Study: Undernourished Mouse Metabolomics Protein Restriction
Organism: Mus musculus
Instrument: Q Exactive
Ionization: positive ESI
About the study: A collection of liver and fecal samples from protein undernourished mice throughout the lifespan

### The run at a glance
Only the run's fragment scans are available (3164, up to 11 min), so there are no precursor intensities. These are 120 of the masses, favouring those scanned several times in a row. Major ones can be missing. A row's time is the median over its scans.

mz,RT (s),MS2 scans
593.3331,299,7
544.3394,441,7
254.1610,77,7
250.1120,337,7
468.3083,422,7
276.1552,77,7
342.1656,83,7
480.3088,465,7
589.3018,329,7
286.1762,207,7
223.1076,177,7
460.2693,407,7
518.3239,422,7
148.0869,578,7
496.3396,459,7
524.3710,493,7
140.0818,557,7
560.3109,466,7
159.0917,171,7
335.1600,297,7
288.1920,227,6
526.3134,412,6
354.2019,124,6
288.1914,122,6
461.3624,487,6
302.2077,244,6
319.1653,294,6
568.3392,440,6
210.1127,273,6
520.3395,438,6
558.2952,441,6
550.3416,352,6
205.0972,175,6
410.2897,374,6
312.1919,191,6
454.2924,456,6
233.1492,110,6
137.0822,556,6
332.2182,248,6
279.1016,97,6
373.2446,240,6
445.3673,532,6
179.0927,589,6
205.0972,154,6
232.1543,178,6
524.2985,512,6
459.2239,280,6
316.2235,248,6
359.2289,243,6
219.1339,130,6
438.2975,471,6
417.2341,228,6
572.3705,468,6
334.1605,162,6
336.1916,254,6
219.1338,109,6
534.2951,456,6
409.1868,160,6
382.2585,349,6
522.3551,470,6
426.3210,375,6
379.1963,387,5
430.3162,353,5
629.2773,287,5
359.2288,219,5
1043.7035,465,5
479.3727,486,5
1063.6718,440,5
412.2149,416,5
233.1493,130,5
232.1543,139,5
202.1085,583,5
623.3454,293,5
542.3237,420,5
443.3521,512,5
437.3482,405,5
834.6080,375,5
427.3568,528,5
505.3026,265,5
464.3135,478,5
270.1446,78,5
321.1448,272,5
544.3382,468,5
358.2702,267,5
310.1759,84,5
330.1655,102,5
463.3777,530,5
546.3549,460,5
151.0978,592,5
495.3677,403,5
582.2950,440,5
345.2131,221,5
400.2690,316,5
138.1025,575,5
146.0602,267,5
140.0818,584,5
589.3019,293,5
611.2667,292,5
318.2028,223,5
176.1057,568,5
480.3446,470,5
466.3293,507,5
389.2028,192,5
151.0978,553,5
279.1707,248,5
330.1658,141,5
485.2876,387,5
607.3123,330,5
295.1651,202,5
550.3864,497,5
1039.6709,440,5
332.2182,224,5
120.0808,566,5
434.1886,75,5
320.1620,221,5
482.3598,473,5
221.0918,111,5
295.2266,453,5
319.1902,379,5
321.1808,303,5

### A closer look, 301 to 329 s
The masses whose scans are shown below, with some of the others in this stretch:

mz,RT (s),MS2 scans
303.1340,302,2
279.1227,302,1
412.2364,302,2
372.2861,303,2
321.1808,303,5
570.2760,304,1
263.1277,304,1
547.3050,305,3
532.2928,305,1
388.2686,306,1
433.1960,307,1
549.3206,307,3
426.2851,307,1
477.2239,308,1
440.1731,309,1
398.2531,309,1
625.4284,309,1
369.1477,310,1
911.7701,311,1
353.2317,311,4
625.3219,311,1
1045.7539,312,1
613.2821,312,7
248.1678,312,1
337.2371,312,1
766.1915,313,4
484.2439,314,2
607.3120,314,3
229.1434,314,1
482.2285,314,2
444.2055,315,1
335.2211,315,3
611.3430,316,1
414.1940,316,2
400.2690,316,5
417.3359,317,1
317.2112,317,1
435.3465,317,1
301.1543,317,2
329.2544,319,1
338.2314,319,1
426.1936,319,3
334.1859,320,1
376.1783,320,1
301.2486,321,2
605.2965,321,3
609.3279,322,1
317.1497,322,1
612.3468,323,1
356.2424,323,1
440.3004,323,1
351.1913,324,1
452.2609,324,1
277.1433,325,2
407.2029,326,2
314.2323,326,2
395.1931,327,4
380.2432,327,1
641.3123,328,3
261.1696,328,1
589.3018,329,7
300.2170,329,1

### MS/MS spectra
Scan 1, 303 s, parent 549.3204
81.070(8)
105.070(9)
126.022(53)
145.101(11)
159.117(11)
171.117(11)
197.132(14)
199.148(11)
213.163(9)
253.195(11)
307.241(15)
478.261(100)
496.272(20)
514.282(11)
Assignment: Tentatively CC(CC(O)C(=O)NCCS(=O)(=O)O)C1CCC2C3C(O)CC4CC(O)CCC4(C)C3CC(O)C12C or a related isomer (C26H45NO8S, [M+NH4]+). Confidence 0.51. Likely class: Steroids and steroid derivatives.
Assigned peaks:
81.070: C6H9+
105.070: C8H9+
126.022: C2H8NO3S+
145.101: C11H13+
159.117: C12H15+
171.117: C13H15+
197.132: C15H17+
199.148: C15H19+
213.163: C16H21+
253.195: C19H25+
478.261: C26H40NO5S+
496.272: C26H42NO6S+ (2 H2O + NH3 lost)
514.282: C26H44NO7S+ (H2O + NH3 lost)
Possible structures for C26H45NO8S [M+NH4]+ (probability):
CC(CC(O)C(=O)NCCS(=O)(=O)O)C1CCC2C3C(O)CC4CC(O)CCC4(C)C3CC(O)C12C: 0.25
CC(CC(O)C(=O)NCCS(=O)(=O)O)C1CC(O)C2C3C(O)CC4CC(O)CCC4(C)C3CCC12C: 0.07
something else: 0.68

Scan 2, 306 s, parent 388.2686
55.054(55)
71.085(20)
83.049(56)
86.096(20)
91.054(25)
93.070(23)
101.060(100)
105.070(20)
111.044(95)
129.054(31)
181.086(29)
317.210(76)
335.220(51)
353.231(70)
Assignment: Likely 6-keto-PGF1a, CCCCCC(O)C=CC1C(O)CC(O)C1CC(=O)CCCCC(=O)O or a close isomer (C20H34O6, [M+NH4]+). Confidence 0.72. Likely class: Fatty Acyls.
Assigned peaks:
55.054: C4H7+
71.085: C5H11+
83.049: C5H7O+
91.054: C7H7+
93.070: C7H9+
101.060: C5H9O2+
105.070: C8H9+
111.044: C6H7O2+
129.054: C6H9O3+
181.086: C10H13O3+
317.210: C20H29O3+
335.220: C20H31O4+ (2 H2O + NH3 lost)
353.231: C20H33O5+ (H2O + NH3 lost)
Possible structures for C20H34O6 [M+NH4]+ (probability):
6-keto-PGF1a, CCCCCC(O)C=CC1C(O)CC(O)C1CC(=O)CCCCC(=O)O: 0.30
CCCCCC(O)C=CC1C(O)CC2OC(C(O)CCCC(=O)O)CC21: 0.05
CCCCCC=CCC(O)C=CC(O)C1CC(O)C(CCCC(=O)O)O1: 0.04
something else: 0.61

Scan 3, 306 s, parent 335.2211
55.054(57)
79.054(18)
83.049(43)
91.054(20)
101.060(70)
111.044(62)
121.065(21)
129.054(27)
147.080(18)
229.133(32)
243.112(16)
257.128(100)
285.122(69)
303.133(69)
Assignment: Composition C20H31O4+; not identified further. Confidence 1.00.
Assigned peaks:
55.054: C4H7+
79.054: C6H7+
83.049: C5H7O+
91.054: C7H7+
101.060: C5H9O2+
111.044: C6H7O2+
121.065: C8H9O+
129.054: C6H9O3+
147.080: C10H11O+
Possible structures (probability):
PGI2, CCCCCC(O)C=CC1C(O)CC2OC(=CCCCC(=O)O)CC21 as [M+H-H2O]+: 0.25
6-keto-PGF1a, CCCCCC(O)C=CC1C(O)CC(O)C1CC(=O)CCCCC(=O)O as [M+H-2H2O]+: 0.08
something else: 0.67

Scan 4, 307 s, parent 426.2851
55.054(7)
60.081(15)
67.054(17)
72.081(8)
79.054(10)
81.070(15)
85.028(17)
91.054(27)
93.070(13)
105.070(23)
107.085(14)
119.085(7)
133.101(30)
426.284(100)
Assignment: Fragments are those of a acylcarnitine. Mass fits CAR 16:3;O2, C23H39NO6, as [M+H]+.
Assigned peaks:
55.054: C4H7+
60.081: C3H10N+
67.054: C5H7+
72.081: C4H10N+
79.054: C6H7+
81.070: C6H9+
85.028: C4H5O2+
91.054: C7H7+
93.070: C7H9+
105.070: C8H9+
107.085: C8H11+
119.085: C9H11+
133.101: C10H13+
426.284: precursor

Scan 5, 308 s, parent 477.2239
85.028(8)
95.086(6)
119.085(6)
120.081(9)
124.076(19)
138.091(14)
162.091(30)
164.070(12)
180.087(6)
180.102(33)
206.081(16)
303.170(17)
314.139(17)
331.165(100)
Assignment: By mass alone: 138.091 C8H12NO+, 124.076 C7H10NO+, 120.081 C8H10N+, 119.085 C9H11+, 95.086 C7H11+, 85.028 C4H5O2+.

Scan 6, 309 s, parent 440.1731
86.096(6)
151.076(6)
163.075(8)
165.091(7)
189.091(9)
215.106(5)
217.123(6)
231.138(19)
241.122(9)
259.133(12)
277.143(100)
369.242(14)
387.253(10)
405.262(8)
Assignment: By mass alone: 165.091 C10H13O2+, 151.076 C9H11O2+, 86.096 C5H12N+. Formula candidates: C24H27ClN3O3+ 0.48.

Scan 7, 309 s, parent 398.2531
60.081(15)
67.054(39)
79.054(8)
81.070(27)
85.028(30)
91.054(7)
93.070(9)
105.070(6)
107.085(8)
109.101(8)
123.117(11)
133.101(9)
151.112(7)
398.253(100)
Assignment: [M+H]+ of CAR 14:3;O2, C21H35NO6 (rule-based lipid annotation).
Assigned peaks:
60.081: C3H10N+
67.054: C5H7+
79.054: C6H7+
81.070: C6H9+
85.028: C4H5O2+
91.054: C7H7+
93.070: C7H9+
105.070: C8H9+
107.085: C8H11+
109.101: C8H13+
123.117: C9H15+
133.101: C10H13+
151.112: C10H15O+
398.253: precursor

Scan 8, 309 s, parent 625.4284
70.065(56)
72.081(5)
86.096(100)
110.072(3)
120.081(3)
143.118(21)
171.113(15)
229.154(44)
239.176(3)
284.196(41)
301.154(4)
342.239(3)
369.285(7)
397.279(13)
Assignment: C31H57N6O7+; most likely C31H56N6O7 as [M+H]+. No structure assigned. Confidence 0.98.
Assigned peaks:
70.065: C4H8N+
72.081: C4H10N+
86.096: C5H12N+
143.118: C7H15N2O+
171.113: C8H15N2O2+
229.154: C11H21N2O3+
284.196: C14H26N3O3+
369.285: C19H37N4O3+
397.279: C20H37N4O4+

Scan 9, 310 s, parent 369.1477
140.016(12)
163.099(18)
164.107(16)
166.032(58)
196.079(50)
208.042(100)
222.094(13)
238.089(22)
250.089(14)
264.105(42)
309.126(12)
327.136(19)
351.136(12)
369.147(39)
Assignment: Losses from the precursor: C2H2O to 327.136, C2H4O2 to 309.126. Formula candidates: C17H25N2O5S+ 0.82. Top candidate: [M+H]+ of C17H24N2O5S. Assuming C17H25N2O5S+: assigned product ions: 351.136 C17H23N2O4S+, 327.136 C15H23N2O4S+, 309.126 C15H21N2O3S+, 264.105 C14H18NO2S+, 250.089 C13H16NO2S+, 238.089 C12H16NO2S+, 222.094 C12H16NOS+, 208.042 C10H10NO2S+, 196.079 C10H14NOS+, 166.032 C8H8NOS+, 164.107 C10H14NO+, 140.016 C6H6NOS+.

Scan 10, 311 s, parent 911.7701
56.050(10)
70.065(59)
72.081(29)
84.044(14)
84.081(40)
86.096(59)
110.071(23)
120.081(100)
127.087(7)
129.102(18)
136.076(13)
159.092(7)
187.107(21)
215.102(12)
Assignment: By mass alone: 159.092 C10H11N2+, 136.076 C8H10NO+, 129.102 C6H13N2O+, 127.087 C6H11N2O+, 120.081 C8H10N+, 110.071 C5H8N3+, 86.096 C5H12N+, 84.081 C5H10N+, 84.044 C4H6NO+, 72.081 C4H10N+, 70.065 C4H8N+, 56.050 C3H6N+. Often a marker: 120.081 (phenylalanine immonium), 110.071 (histidine immonium), 86.096 (leucine or isoleucine immonium); isomers are possible.

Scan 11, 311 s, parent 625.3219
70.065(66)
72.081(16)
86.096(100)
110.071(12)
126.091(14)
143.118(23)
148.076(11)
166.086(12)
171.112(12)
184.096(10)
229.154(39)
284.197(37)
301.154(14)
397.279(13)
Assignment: Tentative composition C33H45N4O8+. This scan alone may not settle the call. Confidence 0.71.
Assigned peaks:
70.065: C4H8N+
72.081: C4H10N+
86.096: C5H12N+
110.071: C5H8N3+
126.091: C7H12NO+
143.118: C7H15N2O+
148.076: C9H10NO+
166.086: C9H12NO2+
171.112: C8H15N2O2+
184.096: C9H14NO3+
229.154: C11H21N2O3+
284.197: C14H26N3O3+
301.154: C17H21N2O3+

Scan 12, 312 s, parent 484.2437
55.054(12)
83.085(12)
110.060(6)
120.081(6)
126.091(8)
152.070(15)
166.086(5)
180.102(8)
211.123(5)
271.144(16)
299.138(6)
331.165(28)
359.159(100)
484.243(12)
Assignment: Composition C26H34N3O6+; not identified further. Confidence 0.92. Likely class: Tetrapyrroles and derivatives. Possibly formed in the source.
Assigned peaks:
55.054: C4H7+
83.085: C6H11+
110.060: C6H8NO+
120.081: C8H10N+
126.091: C7H12NO+
152.070: C8H10NO2+
166.086: C9H12NO2+
180.102: C10H14NO2+
211.123: C14H15N2+
271.144: C16H19N2O2+
299.138: C17H19N2O3+
331.165: C18H23N2O4+
359.159: C19H23N2O5+
484.243: precursor

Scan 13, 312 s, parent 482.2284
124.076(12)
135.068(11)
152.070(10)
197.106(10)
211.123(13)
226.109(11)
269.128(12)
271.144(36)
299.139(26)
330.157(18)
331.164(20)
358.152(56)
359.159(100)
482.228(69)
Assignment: Formula candidates: C26H32N3O6+ 0.58. Top candidate: [M+H]+ of C26H31N3O6. Assuming C26H32N3O6+: peaks explained: 359.159 C19H23N2O5+, 331.164 C18H23N2O4+, 299.139 C17H19N2O3+, 271.144 C16H19N2O2+, 269.128 C16H17N2O2+, 211.123 C14H15N2+, 197.106 C13H13N2+, 152.070 C8H10NO2+, 124.076 C7H10NO+.

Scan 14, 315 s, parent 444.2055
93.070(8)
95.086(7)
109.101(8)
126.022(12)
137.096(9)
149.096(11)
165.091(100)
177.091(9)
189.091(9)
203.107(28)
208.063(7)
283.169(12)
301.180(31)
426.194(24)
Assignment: Tentative composition C21H34NO7S+. Another ion of the same compound would help confirm this. Confidence 0.66.
Assigned peaks:
93.070: C7H9+
95.086: C7H11+
109.101: C8H13+
126.022: C2H8NO3S+
137.096: C9H13O+
149.096: C10H13O+
165.091: C10H13O2+
177.091: C11H13O2+
189.091: C12H13O2+
203.107: C13H15O2+
208.063: C7H14NO4S+
283.169: C19H23O2+
301.180: C19H25O3+
426.194: C21H32NO6S+ (H2O lost)

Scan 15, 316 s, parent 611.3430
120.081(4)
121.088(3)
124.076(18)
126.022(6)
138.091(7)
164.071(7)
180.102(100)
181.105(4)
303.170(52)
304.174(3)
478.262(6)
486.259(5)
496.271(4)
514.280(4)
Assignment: Tentative composition C33H47N4O7+. This spectrum alone may not be enough to confirm it. Confidence 0.61.
Assigned peaks:
120.081: C8H10N+
124.076: C7H10NO+
138.091: C8H12NO+
164.071: C9H10NO2+
180.102: C10H14NO2+
303.170: C17H23N2O3+
486.259: C26H36N3O6+

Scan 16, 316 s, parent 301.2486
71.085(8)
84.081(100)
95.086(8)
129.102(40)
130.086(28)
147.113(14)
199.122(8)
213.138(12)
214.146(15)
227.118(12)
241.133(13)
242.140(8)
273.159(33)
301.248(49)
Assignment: C16H33N2O3+; most likely C16H32N2O3 as [M+H]+. No structure assigned. Confidence 0.97. Likely class: Carboxylic acids and derivatives.
Assigned peaks:
71.085: C5H11+
84.081: C5H10N+
95.086: C7H11+
129.102: C6H13N2O+
130.086: C6H12NO2+
147.113: C6H15N2O2+
301.248: precursor

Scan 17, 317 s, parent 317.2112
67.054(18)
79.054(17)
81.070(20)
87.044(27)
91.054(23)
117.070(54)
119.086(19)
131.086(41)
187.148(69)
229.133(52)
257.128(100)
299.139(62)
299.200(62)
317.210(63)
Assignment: Composition C20H29O3+; not identified further. Confidence 1.00.
Assigned peaks:
67.054: C5H7+
79.054: C6H7+
81.070: C6H9+
87.044: C4H7O2+
91.054: C7H7+
117.070: C9H9+
119.086: C9H11+
131.086: C10H11+
187.148: C14H19+
299.200: C20H27O2+ (H2O lost)
317.210: precursor

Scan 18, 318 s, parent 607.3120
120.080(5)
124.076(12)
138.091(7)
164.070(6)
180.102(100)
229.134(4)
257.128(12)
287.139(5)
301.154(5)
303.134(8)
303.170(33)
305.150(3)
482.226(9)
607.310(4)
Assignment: C33H43N4O7+; most likely C33H42N4O7 as [M+H]+. No structure assigned. Confidence 0.79. Likely class: Tetrapyrroles and derivatives.
Assigned peaks:
120.080: C8H10N+
124.076: C7H10NO+
138.091: C8H12NO+
164.070: C9H10NO2+
180.102: C10H14NO2+
257.128: C15H17N2O2+
287.139: C16H19N2O3+
301.154: C17H21N2O3+
303.134: C16H19N2O4+
303.170: C17H23N2O3+
607.310: precursor

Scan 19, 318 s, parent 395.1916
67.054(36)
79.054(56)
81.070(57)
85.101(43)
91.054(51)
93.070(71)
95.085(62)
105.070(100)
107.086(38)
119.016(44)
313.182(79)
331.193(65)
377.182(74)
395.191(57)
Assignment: Formula C24H24F2N2O ([M+H]+), rings plus double bonds: 13. No structure assigned.
Assigned peaks:
67.054: C5H7+
79.054: C6H7+
81.070: C6H9+
85.101: C6H13+
91.054: C7H7+
93.070: C7H9+
95.085: C7H11+
105.070: C8H9+
107.086: C8H11+
313.182: C23H23N+•
331.193: C23H25NO+•
377.182: C24H23F2N2+ (H2O lost)
395.191: precursor

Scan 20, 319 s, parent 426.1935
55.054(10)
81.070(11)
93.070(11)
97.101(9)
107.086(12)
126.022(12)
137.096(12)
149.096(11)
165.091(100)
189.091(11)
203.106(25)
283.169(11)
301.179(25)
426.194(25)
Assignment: Tentative composition C21H32NO6S+. Confidence 0.65.
Assigned peaks:
55.054: C4H7+
81.070: C6H9+
93.070: C7H9+
97.101: C7H13+
107.086: C8H11+
126.022: C2H8NO3S+
137.096: C9H13O+
149.096: C10H13O+
165.091: C10H13O2+
189.091: C12H13O2+
203.106: C13H15O2+
283.169: C19H23O2+
301.179: C19H25O3+
426.194: precursor

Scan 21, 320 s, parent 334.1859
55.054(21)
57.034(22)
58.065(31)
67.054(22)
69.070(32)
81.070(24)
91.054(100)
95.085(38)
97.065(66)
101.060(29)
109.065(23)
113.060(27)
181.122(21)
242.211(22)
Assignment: Tentative composition C15H28NO7+. This spectrum alone may not be enough to confirm it. Confidence 0.61.
Assigned peaks:
55.054: C4H7+
57.034: C3H5O+
58.065: C3H8N+
67.054: C5H7+
69.070: C5H9+
81.070: C6H9+
91.054: C7H7+
95.085: C7H11+
97.065: C6H9O+
101.060: C5H9O2+
109.065: C7H9O+
113.060: C6H9O2+
181.122: C11H17O2+

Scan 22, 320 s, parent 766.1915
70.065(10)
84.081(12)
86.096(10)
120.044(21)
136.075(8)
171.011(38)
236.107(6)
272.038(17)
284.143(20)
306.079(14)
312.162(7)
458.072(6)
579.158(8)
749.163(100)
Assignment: [M+NH4]+ of C37H36N2O9S3: Acid Blue 9, CCN(Cc1cccc(S(=O)(=O)O)c1)c1ccc(C(=C2C=CC(=[N+](CC)Cc3cccc(S(=O)(=O)[O-])c3)C=C2)c2ccccc2S(=O)(=O)O)cc1, or an isomer much like it. Confidence 0.99. Likely class: Benzene and substituted derivatives.
Assigned peaks:
70.065: C4H8N+
84.081: C5H10N+
86.096: C5H12N+
120.044: C7H6NO+
136.075: C8H10NO+
171.011: C7H7O3S+
749.163: C37H37N2O9S3+ (NH3 lost)
Possible structures for C37H36N2O9S3 [M+NH4]+ (probability):
Acid Blue 9, CCN(Cc1cccc(S(=O)(=O)O)c1)c1ccc(C(=C2C=CC(=[N+](CC)Cc3cccc(S(=O)(=O)[O-])c3)C=C2)c2ccccc2S(=O)(=O)O)cc1: 0.43
C.I. Acid Green 5, CCN(Cc1cccc(S(=O)(=O)O)c1)c1ccc(C(=C2C=CC(=[N+](CC)Cc3cccc(S(=O)(=O)[O-])c3)C=C2)c2ccc(S(=O)(=O)O)cc2)cc1: 0.06
CCN(Cc1ccccc1S(=O)(=O)O)c1ccc(C(=C2C=CC(=[N+](CC)Cc3ccccc3S(=O)(=O)O)C=C2)c2ccccc2S(=O)(=O)[O-])cc1: 0.05
something else: 0.46

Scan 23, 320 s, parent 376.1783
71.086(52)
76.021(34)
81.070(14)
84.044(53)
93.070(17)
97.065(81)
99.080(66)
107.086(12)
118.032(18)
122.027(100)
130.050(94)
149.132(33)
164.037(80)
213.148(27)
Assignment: C17H30NO6S+; most likely C17H29NO6S as [M+H]+. No structure assigned. Confidence 0.95. Likely class: Carboxylic acids and derivatives.
Assigned peaks:
71.086: C5H11+
76.021: C2H6NS+
81.070: C6H9+
84.044: C4H6NO+
93.070: C7H9+
97.065: C6H9O+
99.080: C6H11O+
107.086: C8H11+
118.032: C4H8NOS+
122.027: C3H8NO2S+
130.050: C5H8NO3+
149.132: C11H17+
164.037: C5H10NO3S+
213.148: C12H21O3+

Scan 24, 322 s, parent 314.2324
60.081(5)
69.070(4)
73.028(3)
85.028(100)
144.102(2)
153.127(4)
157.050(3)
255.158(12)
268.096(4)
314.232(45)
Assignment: Level 3: CAR 10:1 | C17H31NO4 | [M+H]+.
Assigned peaks:
60.081: C3H10N+
69.070: C5H9+
85.028: C4H5O2+
153.127: C10H17O+
255.158: C14H23O4+ (C3H9N lost)
314.232: precursor

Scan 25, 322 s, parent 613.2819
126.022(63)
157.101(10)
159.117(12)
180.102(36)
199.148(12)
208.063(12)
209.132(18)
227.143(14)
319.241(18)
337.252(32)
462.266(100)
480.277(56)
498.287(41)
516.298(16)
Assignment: Composition C26H49N2O10S2+; not identified further. Confidence 0.97. Likely class: Steroids and steroid derivatives.
Assigned peaks:
126.022: C2H8NO3S+
157.101: C12H13+
159.117: C12H15+
180.102: C10H14NO2+
199.148: C15H19+
208.063: C7H14NO4S+
227.143: C16H19O+
516.298: C26H46NO7S+ (H3NO3S lost)

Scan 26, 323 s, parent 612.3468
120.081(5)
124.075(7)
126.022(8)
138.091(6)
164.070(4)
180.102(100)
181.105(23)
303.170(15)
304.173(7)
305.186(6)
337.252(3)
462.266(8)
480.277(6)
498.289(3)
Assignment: By mass alone: 138.091 C8H12NO+, 124.075 C7H10NO+.

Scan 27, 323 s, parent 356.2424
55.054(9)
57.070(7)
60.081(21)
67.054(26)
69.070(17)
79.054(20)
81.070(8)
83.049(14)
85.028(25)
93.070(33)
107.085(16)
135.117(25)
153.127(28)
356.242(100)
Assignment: Level 3: CAR 12:2;O | C19H33NO5 | [M+H]+.
Assigned peaks:
55.054: C4H7+
57.070: C4H9+
60.081: C3H10N+
67.054: C5H7+
69.070: C5H9+
79.054: C6H7+
81.070: C6H9+
83.049: C5H7O+
85.028: C4H5O2+
93.070: C7H9+
107.085: C8H11+
135.117: C10H15+
153.127: C10H17O+
356.242: precursor

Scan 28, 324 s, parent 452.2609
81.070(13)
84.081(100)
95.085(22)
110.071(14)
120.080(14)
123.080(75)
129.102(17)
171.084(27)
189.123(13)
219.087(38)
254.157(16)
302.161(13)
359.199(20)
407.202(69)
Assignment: Losses from the precursor: C2H7N to 407.202. By mass alone: 129.102 C6H13N2O+, 123.080 C8H11O+, 120.080 C8H10N+, 110.071 C5H8N3+, 95.085 C7H11+, 84.081 C5H10N+, 81.070 C6H9+. Often a marker: 84.081 (lysine or pipecolate immonium); isomers are possible.

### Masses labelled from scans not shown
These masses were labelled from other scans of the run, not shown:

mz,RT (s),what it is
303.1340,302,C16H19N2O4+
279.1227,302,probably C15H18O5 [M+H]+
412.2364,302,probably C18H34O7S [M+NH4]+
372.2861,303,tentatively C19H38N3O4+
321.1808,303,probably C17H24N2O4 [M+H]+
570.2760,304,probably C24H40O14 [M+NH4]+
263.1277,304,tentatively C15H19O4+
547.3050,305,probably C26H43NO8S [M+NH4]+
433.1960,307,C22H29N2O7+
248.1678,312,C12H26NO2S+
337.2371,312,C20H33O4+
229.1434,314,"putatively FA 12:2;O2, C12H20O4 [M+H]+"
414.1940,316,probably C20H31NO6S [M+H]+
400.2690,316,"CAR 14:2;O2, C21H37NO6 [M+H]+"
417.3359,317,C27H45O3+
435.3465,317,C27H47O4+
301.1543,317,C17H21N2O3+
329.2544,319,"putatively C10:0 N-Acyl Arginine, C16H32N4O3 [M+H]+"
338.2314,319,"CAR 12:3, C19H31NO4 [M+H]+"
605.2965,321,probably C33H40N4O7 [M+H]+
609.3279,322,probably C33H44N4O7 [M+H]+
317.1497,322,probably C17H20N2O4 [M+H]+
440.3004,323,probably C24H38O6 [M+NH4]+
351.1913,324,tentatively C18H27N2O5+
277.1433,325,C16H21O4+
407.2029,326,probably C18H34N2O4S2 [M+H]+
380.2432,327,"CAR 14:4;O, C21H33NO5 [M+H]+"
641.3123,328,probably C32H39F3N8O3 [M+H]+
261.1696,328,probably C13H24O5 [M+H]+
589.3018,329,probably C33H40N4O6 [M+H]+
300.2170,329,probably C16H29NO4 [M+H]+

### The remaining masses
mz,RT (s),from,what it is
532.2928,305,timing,probably [M+H]+ of the molecule that gives 549.3206 (C26H45NO8S)
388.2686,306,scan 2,"likely 6-keto-PGF1a or an isomer, C20H34O6 [M+NH4]+"
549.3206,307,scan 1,"tentatively CC(CC(O)C(=O)NCCS(=O)(=O)O)C1CCC2C3C(O)CC4CC(O)CCC4(C)C3CC(O)C12C or an isomer, C26H45NO8S [M+NH4]+"
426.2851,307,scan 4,"CAR 16:3;O2, C23H39NO6 [M+H]+"
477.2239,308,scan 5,unlabelled
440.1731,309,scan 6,unlabelled
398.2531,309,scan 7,"CAR 14:3;O2, C21H35NO6 [M+H]+"
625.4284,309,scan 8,probably C31H56N6O7 [M+H]+
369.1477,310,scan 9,unlabelled
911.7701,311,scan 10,unlabelled
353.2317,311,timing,probably [M+H-H2O]+ of the molecule that gives 388.2686 (likely 6-keto-PGF1a or an isomer)
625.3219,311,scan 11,tentatively C33H45N4O8+
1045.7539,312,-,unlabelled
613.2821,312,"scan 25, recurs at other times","C26H49N2O10S2+ (perhaps background, or a peak's tail)"
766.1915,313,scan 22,"Acid Blue 9 or an isomer, C37H36N2O9S3 [M+NH4]+, usually a lab contaminant"
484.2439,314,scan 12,C26H34N3O6+
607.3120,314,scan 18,probably C33H42N4O7 [M+H]+
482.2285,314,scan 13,unlabelled
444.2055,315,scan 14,tentatively C21H34NO7S+
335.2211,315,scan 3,C20H31O4+
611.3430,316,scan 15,tentatively C33H47N4O7+
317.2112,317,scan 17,C20H29O3+
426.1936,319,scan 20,tentatively C21H32NO6S+
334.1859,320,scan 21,tentatively C15H28NO7+
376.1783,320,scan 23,probably C17H29NO6S [M+H]+
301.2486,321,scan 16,probably C16H32N2O3 [M+H]+
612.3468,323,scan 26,unlabelled
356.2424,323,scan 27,"CAR 12:2;O, C19H33NO5 [M+H]+"
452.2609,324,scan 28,unlabelled
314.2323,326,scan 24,"CAR 10:1, C17H31NO4 [M+H]+"
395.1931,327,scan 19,probably C24H24F2N2O [M+H]+

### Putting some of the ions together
- At 306 s, 2 masses probably come from one molecule, likely 6-keto-PGF1a or an isomer (C20H34O6): 388.2686 [M+NH4]+ and 353.2317 [M+H-H2O]+.
- At 307 s, 2 masses probably come from one molecule, tentatively CC(CC(O)C(=O)NCCS(=O)(=O)O)C1CCC2C3C(O)CC4CC(O)CCC4(C)C3CC(O)C12C or an isomer (C26H45NO8S): 549.3206 [M+NH4]+ and 532.2928 [M+H]+.